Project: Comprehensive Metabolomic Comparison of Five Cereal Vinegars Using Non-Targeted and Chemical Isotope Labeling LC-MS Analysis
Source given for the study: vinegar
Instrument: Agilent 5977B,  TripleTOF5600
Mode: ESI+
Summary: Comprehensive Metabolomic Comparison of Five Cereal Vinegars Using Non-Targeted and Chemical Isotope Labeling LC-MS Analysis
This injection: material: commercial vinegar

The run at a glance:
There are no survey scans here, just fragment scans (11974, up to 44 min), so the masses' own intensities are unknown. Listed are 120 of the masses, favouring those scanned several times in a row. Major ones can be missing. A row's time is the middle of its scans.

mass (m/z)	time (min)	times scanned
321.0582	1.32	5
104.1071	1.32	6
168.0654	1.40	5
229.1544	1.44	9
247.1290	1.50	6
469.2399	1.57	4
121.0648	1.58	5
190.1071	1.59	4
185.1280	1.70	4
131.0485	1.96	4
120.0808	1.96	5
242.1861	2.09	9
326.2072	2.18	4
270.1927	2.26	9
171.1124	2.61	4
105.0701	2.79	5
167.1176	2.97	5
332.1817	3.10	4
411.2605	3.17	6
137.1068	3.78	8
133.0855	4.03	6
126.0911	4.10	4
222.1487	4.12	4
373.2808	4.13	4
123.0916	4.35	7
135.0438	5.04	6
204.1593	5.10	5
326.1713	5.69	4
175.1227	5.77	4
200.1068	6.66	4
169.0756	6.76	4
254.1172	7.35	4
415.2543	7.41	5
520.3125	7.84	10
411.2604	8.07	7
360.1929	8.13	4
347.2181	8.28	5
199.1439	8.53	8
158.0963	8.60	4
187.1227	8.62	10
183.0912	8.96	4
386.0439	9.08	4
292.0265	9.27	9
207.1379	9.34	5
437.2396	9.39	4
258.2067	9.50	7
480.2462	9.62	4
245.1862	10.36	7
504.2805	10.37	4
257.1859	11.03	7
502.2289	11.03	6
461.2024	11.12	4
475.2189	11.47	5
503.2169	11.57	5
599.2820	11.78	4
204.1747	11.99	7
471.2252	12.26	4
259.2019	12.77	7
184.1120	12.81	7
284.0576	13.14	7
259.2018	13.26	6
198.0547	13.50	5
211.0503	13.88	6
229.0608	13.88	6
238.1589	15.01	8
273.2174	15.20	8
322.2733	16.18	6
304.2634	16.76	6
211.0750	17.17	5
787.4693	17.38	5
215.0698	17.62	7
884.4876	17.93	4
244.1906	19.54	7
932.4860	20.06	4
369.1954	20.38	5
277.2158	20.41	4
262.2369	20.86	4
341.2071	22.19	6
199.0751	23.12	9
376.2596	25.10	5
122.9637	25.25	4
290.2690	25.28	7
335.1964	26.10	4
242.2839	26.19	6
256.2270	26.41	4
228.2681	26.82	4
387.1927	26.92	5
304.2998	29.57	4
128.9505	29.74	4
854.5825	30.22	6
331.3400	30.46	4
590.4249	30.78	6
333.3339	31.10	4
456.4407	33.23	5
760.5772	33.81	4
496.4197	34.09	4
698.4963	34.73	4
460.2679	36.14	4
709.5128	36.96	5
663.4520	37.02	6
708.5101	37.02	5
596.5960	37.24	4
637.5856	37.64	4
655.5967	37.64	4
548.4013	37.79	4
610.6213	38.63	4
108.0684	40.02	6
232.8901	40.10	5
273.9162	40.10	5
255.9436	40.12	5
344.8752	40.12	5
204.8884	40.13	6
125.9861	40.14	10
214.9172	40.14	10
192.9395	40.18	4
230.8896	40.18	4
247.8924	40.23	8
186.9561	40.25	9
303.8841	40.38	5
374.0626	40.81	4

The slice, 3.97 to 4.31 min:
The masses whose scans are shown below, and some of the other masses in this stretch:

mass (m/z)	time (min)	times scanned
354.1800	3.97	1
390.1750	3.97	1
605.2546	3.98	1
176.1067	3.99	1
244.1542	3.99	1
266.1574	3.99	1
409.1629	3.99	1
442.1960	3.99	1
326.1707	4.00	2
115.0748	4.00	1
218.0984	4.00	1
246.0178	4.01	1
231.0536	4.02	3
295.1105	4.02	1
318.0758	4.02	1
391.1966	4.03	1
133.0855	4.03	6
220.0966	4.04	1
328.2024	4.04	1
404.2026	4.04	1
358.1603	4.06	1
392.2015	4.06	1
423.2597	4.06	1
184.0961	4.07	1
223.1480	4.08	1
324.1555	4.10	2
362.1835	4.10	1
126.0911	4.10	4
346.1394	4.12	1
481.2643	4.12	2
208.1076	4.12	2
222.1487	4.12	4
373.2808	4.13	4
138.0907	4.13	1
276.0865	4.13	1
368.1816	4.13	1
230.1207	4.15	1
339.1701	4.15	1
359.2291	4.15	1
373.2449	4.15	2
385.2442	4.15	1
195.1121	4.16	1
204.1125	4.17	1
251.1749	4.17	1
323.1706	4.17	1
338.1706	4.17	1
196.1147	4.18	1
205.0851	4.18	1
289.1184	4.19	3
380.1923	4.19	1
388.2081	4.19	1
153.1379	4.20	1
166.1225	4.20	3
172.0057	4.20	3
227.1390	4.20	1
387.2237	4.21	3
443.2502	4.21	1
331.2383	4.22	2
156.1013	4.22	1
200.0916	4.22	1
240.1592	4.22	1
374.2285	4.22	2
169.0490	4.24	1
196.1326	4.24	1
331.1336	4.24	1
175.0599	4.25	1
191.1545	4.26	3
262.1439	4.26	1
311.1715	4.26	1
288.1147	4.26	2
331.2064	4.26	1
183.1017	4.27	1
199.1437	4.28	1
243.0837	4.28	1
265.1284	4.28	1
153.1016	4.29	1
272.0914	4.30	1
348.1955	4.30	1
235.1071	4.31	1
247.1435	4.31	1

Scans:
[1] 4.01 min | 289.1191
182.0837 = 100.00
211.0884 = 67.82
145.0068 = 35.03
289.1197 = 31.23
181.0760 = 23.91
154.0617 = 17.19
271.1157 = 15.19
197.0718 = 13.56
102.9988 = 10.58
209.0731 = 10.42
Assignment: C15H17N2O4+; most likely C15H16N2O4 as [M+H]+. No structure assigned. Estimated probability 0.94.
Peak formulas, by exact mass: 154.0617 C8H10O3+•; 181.0760 C12H9N2+; 182.0837 C12H10N2+•; 197.0718 C12H9N2O+; 211.0884 C13H11N2O+; 289.1197 C15H17N2O4+ (precursor)
Candidates for C15H16N2O4 [M+H]+, with the chance of each: OCC(O)C(O)C(O)c1nccc2c1[nH]c1ccccc12 (in silico) (0.15); not listed (0.85)

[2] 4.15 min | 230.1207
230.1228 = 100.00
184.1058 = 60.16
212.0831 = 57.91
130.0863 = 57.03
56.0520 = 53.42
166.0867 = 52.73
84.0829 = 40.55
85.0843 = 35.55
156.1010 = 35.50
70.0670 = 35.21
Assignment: Best ion formula, uncertain: C10H17N2O4+. What was isolated is the M+1 isotope of that ion.

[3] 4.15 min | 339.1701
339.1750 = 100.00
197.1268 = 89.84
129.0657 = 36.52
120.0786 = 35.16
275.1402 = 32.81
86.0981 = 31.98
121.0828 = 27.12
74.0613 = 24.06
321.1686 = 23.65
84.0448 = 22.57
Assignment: Small ions: 129.0657 C5H9N2O2+, 84.0448 C4H6NO+, 74.0613 C3H8NO+. Commonly read as 84.0448 (glutamate or glutamine fragment), though other structures fit.

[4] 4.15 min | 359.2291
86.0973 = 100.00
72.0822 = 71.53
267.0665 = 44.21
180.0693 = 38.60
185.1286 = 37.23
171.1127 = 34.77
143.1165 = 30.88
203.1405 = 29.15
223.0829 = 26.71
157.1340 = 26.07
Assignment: Small ions: 86.0973 C5H12N+. Commonly read as 86.0973 (leucine or isoleucine immonium), though other structures fit.

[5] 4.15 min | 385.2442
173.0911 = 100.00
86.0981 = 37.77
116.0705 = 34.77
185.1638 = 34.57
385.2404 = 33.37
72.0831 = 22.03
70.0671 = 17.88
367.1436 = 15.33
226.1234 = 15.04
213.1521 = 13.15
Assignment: C18H33N4O5+; most likely C18H32N4O5 as [M+H]+. No structure assigned. Estimated probability 0.92. Class: Polypeptides.
Peak formulas, by exact mass: 116.0705 C5H10NO2+; 173.0911 C7H13N2O3+; 213.1521 C15H19N+•; 226.1234 C15H16NO+

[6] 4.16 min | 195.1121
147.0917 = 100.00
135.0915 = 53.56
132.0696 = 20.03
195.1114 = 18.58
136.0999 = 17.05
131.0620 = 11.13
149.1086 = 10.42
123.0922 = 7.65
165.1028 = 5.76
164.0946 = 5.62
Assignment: C10H15N2O2+; most likely C10H14N2O2 as [M+H]+. No structure assigned. Estimated probability 0.94.
Peak formulas, by exact mass: 123.0922 C7H11N2+; 135.0915 C8H11N2+; 136.0999 C8H12N2+•; 147.0917 C9H11N2+; 149.1086 C9H13N2+; 165.1028 C9H13N2O+; 195.1114 C10H15N2O2+ (precursor)
Candidates for C10H14N2O2 [M+H]+, with the chance of each: [3-(4,6-dimethylpyrimidin-2-yl)oxetan-3-yl]methanol, Cc1cc(C)nc(C2(CO)COC2)n1 (0.10); not listed (0.90)

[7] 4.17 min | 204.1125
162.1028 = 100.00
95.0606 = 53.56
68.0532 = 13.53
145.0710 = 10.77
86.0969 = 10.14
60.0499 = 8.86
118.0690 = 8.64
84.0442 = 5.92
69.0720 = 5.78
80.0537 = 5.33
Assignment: C11H14N3O+; most likely C11H13N3O as [M+H]+. No structure assigned. Estimated probability 0.80.
Peak formulas, by exact mass: 84.0442 C4H6NO+; 95.0606 C5H7N2+; 162.1028 C9H12N3+

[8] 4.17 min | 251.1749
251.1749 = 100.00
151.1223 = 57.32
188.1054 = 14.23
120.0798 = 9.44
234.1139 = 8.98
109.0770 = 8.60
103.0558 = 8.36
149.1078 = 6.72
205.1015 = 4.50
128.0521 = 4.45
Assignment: Best ion formula, uncertain: C14H23N2O2+. This spectrum alone may not be enough to confirm it. Estimated probability 0.74.
Peak formulas, by exact mass: 109.0770 C6H9N2+; 149.1078 C9H13N2+; 151.1223 C9H15N2+; 251.1749 C14H23N2O2+ (precursor)

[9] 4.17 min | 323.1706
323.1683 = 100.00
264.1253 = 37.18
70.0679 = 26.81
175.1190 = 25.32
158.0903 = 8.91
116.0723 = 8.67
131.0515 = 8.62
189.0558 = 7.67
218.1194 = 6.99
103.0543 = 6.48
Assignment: Small ions: 103.0543 C8H7+.

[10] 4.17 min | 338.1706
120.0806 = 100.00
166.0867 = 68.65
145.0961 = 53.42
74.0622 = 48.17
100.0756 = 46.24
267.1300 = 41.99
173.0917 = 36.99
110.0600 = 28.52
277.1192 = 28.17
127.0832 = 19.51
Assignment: [M+H]+ of C16H23N3O5; a weak lead is Ala-Thr-Phe, CC(N)C(=O)NC(C(=O)NC(Cc1ccccc1)C(=O)O)C(C)O or something close to it. Estimated probability 0.60.
Peak formulas, by exact mass: 100.0756 C5H10NO+; 110.0600 C6H8NO+; 120.0806 C8H10N+; 166.0867 C9H12NO2+; 173.0917 C7H13N2O3+; 277.1192 C14H17N2O4+

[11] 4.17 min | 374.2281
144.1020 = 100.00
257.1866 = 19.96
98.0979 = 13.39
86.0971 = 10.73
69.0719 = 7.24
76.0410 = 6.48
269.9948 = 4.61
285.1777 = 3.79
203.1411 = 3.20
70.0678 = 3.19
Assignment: C17H32N3O6+; most likely C17H31N3O6 as [M+H]+. No structure assigned. Estimated probability 0.97.
Peak formulas, by exact mass: 86.0971 C5H12N+; 144.1020 C7H14NO2+; 257.1866 C13H25N2O3+

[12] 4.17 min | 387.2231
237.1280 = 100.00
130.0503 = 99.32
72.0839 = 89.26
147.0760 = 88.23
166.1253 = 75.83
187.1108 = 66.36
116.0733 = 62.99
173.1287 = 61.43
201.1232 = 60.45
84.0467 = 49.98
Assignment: C17H31N4O6+; most likely C17H30N4O6 as [M+H]+. No structure assigned. Estimated probability 0.93. Class: Polypeptides. A better scan would help confirm this.
Peak formulas, by exact mass: 130.0503 C5H8NO3+; 147.0760 C5H11N2O3+; 173.1287 C8H17N2O2+; 201.1232 C9H17N2O3+; 237.1280 C15H15N3+•
Candidates for C17H30N4O6 [M+H]+, with the chance of each: CC(C)CC(NC(=O)C(N)CO)C(=O)NC(C)C(=O)N1CCCC1C(=O)O (in silico) (0.06); CCC(C)C(NC(=O)C(N)CO)C(=O)NC(C)C(=O)N1CCCC1C(=O)O (in silico) (0.05); not listed (0.89)

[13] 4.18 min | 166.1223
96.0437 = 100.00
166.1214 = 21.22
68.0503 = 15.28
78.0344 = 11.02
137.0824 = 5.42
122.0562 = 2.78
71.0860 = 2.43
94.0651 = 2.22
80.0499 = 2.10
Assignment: Ion formula C10H16NO+; adduct and structure open. Estimated probability 1.00.
Peak formulas, by exact mass: 68.0503 C4H6N+; 78.0344 C5H4N+; 96.0437 C5H6NO+; 166.1214 C10H16NO+ (precursor)

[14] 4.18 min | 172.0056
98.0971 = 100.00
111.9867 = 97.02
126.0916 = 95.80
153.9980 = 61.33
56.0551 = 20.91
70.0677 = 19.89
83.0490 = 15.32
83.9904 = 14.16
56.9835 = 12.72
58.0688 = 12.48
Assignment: Best ion formula, uncertain: C6H6NO3S+. This spectrum alone may not be enough to confirm it. Some main peaks are unassigned, so the spectrum may be mixed.

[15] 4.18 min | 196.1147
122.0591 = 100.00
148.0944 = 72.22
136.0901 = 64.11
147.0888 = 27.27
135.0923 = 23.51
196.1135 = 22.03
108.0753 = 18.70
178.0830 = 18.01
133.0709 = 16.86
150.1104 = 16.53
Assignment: Best ion formula, uncertain: C10H15N2O2+. What was isolated is the M+1 isotope of that ion.

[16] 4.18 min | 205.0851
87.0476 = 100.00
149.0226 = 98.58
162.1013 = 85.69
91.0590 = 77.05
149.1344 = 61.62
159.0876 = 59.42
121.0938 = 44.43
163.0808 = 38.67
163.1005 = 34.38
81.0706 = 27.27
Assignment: Best ion formula, uncertain: C12H13O3+. This spectrum alone may not be enough to confirm it. Some main peaks are unassigned, so the spectrum may be mixed.

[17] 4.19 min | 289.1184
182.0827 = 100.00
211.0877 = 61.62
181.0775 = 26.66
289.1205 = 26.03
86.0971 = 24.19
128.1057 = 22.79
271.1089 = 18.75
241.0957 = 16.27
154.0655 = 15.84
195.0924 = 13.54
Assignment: C15H17N2O4+; most likely C15H16N2O4 as [M+H]+. No structure assigned. Estimated probability 0.96.
Peak formulas, by exact mass: 86.0971 C5H12N+; 154.0655 C11H8N+; 181.0775 C12H9N2+; 182.0827 C9H12NO3+; 195.0924 C13H11N2+; 211.0877 C13H11N2O+; 271.1089 C15H15N2O3+; 289.1205 C15H17N2O4+ (precursor)
Candidates for C15H16N2O4 [M+H]+, with the chance of each: OCC(O)C(O)C(O)c1nccc2c1[nH]c1ccccc12 (in silico) (0.15); not listed (0.85)

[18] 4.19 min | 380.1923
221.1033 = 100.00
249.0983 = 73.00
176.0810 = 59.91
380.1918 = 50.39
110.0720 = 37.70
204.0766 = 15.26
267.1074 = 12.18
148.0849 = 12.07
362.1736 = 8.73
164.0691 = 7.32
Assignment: Best ion formula, uncertain: C17H26N5O5+. Estimated probability 0.80.
Peak formulas, by exact mass: 110.0720 C5H8N3+; 176.0810 C9H10N3O+; 204.0766 C10H10N3O2+; 221.1033 C10H13N4O2+; 249.0983 C11H13N4O3+; 267.1074 C11H15N4O4+; 380.1918 C17H26N5O5+ (precursor)

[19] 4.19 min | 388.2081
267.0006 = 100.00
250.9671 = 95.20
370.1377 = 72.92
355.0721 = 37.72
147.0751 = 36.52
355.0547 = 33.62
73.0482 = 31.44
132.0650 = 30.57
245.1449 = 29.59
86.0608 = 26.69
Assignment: Small ions: 132.0650 C5H10NO3+, 86.0608 C4H8NO+.

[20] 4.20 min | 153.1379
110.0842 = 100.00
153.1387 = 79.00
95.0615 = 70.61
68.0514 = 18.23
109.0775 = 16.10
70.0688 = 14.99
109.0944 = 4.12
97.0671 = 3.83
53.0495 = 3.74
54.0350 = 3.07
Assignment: Ion formula C9H17N2+; adduct and structure open. Estimated probability 0.92.
Peak formulas, by exact mass: 95.0615 C5H7N2+; 153.1387 C9H17N2+ (precursor)

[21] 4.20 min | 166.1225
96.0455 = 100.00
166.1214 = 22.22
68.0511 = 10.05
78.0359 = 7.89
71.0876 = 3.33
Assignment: Ion formula C10H16NO+; adduct and structure open. Estimated probability 1.00.
Peak formulas, by exact mass: 96.0455 C5H6NO+; 166.1214 C10H16NO+ (precursor)

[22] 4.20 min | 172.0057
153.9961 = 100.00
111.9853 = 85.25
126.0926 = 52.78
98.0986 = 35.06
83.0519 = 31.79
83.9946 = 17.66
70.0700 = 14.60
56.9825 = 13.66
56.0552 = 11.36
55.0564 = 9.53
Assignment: [M+H]+ of C6H5NO3S; a weak lead is 2-acetyl-1,3-thiazole-4-carboxylic acid, CC(=O)c1nc(C(=O)O)cs1 or something close to it. Estimated probability 0.51.
Peak formulas, by exact mass: 111.9853 C4H2NOS+; 153.9961 C6H4NO2S+
Candidates for C6H5NO3S [M+H]+, with the chance of each: 2-acetyl-1,3-thiazole-4-carboxylic acid, CC(=O)c1nc(C(=O)O)cs1 (0.39); not listed (0.61)

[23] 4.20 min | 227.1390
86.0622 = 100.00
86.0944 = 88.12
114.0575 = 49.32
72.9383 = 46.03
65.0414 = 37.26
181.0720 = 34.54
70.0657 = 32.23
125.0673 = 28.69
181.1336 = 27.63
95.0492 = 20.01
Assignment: Losses from the precursor: CH2O2 to 181.1336. Small ions: 70.0657 C4H8N+. Commonly read as 70.0657 (proline immonium), though other structures fit.

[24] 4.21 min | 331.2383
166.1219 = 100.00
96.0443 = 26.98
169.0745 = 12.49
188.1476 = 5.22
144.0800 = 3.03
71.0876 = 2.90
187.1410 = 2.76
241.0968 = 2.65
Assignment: Best ion formula, uncertain: C20H31N2O2+. Estimated probability 0.60.
Peak formulas, by exact mass: 96.0443 C5H6NO+; 166.1219 C10H16NO+

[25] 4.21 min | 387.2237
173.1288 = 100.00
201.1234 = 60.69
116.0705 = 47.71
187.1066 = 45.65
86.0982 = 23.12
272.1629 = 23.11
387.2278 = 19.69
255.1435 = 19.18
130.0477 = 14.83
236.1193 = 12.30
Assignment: C17H31N4O6+; most likely C17H30N4O6 as [M+H]+. No structure assigned. Estimated probability 0.94.
Peak formulas, by exact mass: 116.0705 C5H10NO2+; 173.1288 C8H17N2O2+; 201.1234 C9H17N2O3+; 387.2278 C17H31N4O6+ (precursor)
Candidates for C17H30N4O6 [M+H]+, with the chance of each: CC(C)CC(NC(=O)C(N)CO)C(=O)NC(C)C(=O)N1CCCC1C(=O)O (in silico) (0.07); CCC(C)C(NC(=O)C(N)CO)C(=O)NC(C)C(=O)N1CCCC1C(=O)O (in silico) (0.05); not listed (0.88)

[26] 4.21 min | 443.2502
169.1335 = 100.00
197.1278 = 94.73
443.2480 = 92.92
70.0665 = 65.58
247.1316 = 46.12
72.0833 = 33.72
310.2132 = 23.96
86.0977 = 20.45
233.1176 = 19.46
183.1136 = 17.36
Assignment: Best ion formula, uncertain: C20H35N4O7+. This spectrum alone may not be enough to confirm it. Estimated probability 0.62.
Peak formulas, by exact mass: 169.1335 C9H17N2O+; 183.1136 C9H15N2O2+; 197.1278 C10H17N2O2+; 233.1176 C14H17O3+; 310.2132 C16H28N3O3+; 443.2480 C20H35N4O7+ (precursor)

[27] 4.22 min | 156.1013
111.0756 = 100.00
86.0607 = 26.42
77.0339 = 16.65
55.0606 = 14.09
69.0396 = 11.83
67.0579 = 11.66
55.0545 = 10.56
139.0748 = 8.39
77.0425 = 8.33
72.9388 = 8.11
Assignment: Best ion formula, uncertain: C8H14NO2+. Possibly formed in the source. Some main peaks are unassigned, so the spectrum may be mixed.

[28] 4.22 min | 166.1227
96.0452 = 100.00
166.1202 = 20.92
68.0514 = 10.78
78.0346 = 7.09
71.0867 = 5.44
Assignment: Ion formula C10H16NO+; adduct and structure open. Estimated probability 1.00.
Peak formulas, by exact mass: 71.0867 C5H11+; 78.0346 C5H4N+; 96.0452 C5H6NO+

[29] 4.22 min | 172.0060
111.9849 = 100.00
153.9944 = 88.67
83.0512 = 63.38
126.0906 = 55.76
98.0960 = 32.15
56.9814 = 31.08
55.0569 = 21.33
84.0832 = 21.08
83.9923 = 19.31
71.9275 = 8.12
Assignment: [M+H]+ of C6H5NO3S; a weak lead is 2-acetyl-1,3-thiazole-4-carboxylic acid, CC(=O)c1nc(C(=O)O)cs1 or something close to it. Some main peaks are unassigned, so the spectrum may be mixed.

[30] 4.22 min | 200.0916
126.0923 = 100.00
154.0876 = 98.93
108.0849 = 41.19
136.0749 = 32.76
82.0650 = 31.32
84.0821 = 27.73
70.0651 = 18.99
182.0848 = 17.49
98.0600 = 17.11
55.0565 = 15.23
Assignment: Ion formula C9H14NO4+; adduct and structure open. Estimated probability 0.99.
Peak formulas, by exact mass: 70.0651 C4H8N+; 82.0650 C5H8N+; 98.0600 C5H8NO+; 126.0923 C7H12NO+; 136.0749 C8H10NO+; 154.0876 C8H12NO2+

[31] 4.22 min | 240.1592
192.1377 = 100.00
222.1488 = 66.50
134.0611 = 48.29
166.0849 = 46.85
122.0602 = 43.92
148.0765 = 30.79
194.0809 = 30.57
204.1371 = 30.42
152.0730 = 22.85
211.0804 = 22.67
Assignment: C13H22NO3+; most likely C13H21NO3 as [M+H]+. No structure assigned.

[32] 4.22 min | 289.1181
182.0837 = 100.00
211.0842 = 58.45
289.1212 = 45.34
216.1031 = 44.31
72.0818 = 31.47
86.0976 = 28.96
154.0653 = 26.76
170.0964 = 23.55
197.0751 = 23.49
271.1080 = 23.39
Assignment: C15H17N2O4+; most likely C15H16N2O4 as [M+H]+. No structure assigned. Estimated probability 1.00.
Peak formulas, by exact mass: 72.0818 C4H10N+; 86.0976 C5H12N+; 154.0653 C11H8N+; 170.0964 C12H12N+; 182.0837 C12H10N2+•; 211.0842 C10H13NO4+•; 216.1031 C13H14NO2+; 271.1080 C15H15N2O3+; 289.1212 C15H17N2O4+ (precursor)

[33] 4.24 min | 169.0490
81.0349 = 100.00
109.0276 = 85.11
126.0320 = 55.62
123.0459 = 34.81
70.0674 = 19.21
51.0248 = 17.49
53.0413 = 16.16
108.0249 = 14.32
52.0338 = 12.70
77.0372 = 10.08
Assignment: Losses from the precursor: C2H4O2 to 109.0276.

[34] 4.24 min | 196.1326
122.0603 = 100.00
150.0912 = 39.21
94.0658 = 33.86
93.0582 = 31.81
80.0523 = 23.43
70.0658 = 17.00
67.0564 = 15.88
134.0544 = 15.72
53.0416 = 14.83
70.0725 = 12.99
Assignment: Ion formula C11H18NO2+; adduct and structure open. Estimated probability 0.99.
Peak formulas, by exact mass: 70.0658 C4H8N+; 93.0582 C6H7N+•; 94.0658 C6H8N+; 122.0603 C7H8NO+; 150.0912 C9H12NO+

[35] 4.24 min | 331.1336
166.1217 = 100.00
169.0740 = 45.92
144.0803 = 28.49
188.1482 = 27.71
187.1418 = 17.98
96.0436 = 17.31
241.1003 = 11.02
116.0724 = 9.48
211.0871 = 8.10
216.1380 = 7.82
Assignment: Small ions: 144.0803 C10H10N+.

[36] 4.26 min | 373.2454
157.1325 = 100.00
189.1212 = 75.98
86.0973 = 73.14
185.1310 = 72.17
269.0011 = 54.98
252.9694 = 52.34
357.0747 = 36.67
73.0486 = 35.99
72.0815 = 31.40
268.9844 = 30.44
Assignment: Small ions: 86.0973 C5H12N+, 72.0815 C4H10N+. Commonly read as 86.0973 (leucine or isoleucine immonium), though other structures fit.

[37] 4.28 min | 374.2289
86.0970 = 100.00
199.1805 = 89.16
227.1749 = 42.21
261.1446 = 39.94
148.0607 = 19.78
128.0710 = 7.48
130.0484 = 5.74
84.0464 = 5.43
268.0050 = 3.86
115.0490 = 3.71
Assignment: [M+H]+ of C17H31N3O6; a weak lead is Ile-Ile-Glu, CCC(C)C(N)C(=O)NC(C(=O)NC(CCC(=O)O)C(=O)O)C(C)CC or something close to it. Estimated probability 0.51.
Peak formulas, by exact mass: 86.0970 C5H12N+; 128.0710 C6H10NO2+; 148.0607 C5H10NO4+; 199.1805 C11H23N2O+; 227.1749 C12H23N2O2+; 261.1446 C11H21N2O5+
Candidates for C17H31N3O6 [M+H]+, with the chance of each: Ile-Ile-Glu, CCC(C)C(N)C(=O)NC(C(=O)NC(CCC(=O)O)C(=O)O)C(C)CC (0.08); Leu-Leu-Glu, CC(C)CC(N)C(=O)NC(CC(C)C)C(=O)NC(CCC(=O)O)C(=O)O (0.08); Ile-Leu-Glu, CCC(C)C(N)C(=O)NC(CC(C)C)C(=O)NC(CCC(=O)O)C(=O)O (0.07); Leu-Ile-Glu, CCC(C)C(NC(=O)C(N)CC(C)C)C(=O)NC(CCC(=O)O)C(=O)O (0.05); not listed (0.72)

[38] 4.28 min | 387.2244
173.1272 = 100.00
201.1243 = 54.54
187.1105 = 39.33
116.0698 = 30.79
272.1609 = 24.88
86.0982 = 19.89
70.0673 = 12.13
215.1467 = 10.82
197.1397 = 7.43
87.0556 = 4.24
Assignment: C17H31N4O6+; most likely C17H30N4O6 as [M+H]+. No structure assigned. Estimated probability 0.97.
Peak formulas, by exact mass: 87.0556 C3H7N2O+; 116.0698 C5H10NO2+; 187.1105 C11H13N3+•; 197.1397 C9H17N4O+; 201.1243 C9H17N2O3+; 272.1609 C12H22N3O4+
Candidates for C17H30N4O6 [M+H]+, with the chance of each: CC(C)CC(NC(=O)C(N)CO)C(=O)NC(C)C(=O)N1CCCC1C(=O)O (in silico) (0.07); CCC(C)C(NC(=O)C(N)CO)C(=O)NC(C)C(=O)N1CCCC1C(=O)O (in silico) (0.05); not listed (0.88)

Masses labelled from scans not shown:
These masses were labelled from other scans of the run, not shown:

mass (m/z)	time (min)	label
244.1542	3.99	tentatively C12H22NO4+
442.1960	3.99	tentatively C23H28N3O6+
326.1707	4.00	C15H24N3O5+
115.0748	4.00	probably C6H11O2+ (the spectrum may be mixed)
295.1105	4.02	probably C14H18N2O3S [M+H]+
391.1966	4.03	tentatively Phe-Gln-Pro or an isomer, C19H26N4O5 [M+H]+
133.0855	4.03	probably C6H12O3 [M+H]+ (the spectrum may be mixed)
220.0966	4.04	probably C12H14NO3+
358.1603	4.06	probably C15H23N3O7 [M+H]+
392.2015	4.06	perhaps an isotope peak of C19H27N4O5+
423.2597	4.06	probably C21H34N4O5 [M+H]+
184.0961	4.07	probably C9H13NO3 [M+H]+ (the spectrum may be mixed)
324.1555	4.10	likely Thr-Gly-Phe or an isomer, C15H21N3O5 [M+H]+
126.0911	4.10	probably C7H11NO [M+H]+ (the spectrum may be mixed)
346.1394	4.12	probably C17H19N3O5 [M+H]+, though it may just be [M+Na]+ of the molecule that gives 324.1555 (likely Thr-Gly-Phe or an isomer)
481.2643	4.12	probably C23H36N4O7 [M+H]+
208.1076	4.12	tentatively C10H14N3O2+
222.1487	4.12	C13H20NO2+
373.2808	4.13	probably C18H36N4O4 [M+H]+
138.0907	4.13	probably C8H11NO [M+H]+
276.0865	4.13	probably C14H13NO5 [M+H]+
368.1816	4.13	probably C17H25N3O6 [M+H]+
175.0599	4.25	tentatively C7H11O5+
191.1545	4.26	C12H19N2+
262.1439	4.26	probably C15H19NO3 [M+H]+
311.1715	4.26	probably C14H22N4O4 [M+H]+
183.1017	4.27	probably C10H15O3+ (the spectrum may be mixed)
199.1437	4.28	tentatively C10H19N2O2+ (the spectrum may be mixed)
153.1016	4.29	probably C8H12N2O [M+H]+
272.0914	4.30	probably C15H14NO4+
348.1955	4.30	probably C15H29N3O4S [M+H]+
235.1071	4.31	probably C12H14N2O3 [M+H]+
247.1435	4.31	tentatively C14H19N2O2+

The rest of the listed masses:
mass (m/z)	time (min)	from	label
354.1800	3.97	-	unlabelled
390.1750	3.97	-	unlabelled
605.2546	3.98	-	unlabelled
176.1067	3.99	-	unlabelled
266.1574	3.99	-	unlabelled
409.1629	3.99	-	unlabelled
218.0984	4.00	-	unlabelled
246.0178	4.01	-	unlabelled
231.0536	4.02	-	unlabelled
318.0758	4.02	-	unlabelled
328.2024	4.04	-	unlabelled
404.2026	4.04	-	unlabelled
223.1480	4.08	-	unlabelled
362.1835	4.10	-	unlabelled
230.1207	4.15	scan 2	perhaps an isotope peak of C10H17N2O4+
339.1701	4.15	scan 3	unlabelled
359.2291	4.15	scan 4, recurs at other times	unlabelled (perhaps background, or a peak's tail)
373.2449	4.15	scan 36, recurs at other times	unlabelled (perhaps background, or a peak's tail)
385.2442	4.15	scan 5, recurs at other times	probably C18H32N4O5 [M+H]+ (perhaps background, or a peak's tail)
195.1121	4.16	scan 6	probably C10H14N2O2 [M+H]+
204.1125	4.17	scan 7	probably C11H13N3O [M+H]+
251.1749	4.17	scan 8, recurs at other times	tentatively C14H23N2O2+ (perhaps background, or a peak's tail)
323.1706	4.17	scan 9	unlabelled
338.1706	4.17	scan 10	tentatively Ala-Thr-Phe or an isomer, C16H23N3O5 [M+H]+
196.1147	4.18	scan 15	perhaps an isotope peak of C10H15N2O2+
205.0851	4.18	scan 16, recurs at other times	tentatively C12H13O3+ (the spectrum may be mixed) (perhaps background, or a peak's tail)
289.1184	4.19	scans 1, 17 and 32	probably C15H16N2O4 [M+H]+
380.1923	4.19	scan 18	tentatively C17H26N5O5+
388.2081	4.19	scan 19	unlabelled
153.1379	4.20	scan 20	C9H17N2+
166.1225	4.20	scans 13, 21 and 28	C10H16NO+
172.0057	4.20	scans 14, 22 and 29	tentatively 2-acetyl-1,3-thiazole-4-carboxylic acid or an isomer, C6H5NO3S [M+H]+
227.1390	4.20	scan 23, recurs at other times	unlabelled (perhaps background, or a peak's tail)
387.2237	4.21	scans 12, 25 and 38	probably C17H30N4O6 [M+H]+
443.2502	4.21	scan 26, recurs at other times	tentatively C20H35N4O7+ (perhaps background, or a peak's tail)
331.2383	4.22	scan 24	tentatively C20H31N2O2+
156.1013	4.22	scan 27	tentatively C8H14NO2+ (the spectrum may be mixed)
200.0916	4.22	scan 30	C9H14NO4+
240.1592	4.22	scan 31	probably C13H21NO3 [M+H]+
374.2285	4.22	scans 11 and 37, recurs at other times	tentatively Ile-Ile-Glu or an isomer, C17H31N3O6 [M+H]+ (perhaps background, or a peak's tail)
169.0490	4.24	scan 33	unlabelled
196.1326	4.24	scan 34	C11H18NO2+
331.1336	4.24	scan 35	unlabelled
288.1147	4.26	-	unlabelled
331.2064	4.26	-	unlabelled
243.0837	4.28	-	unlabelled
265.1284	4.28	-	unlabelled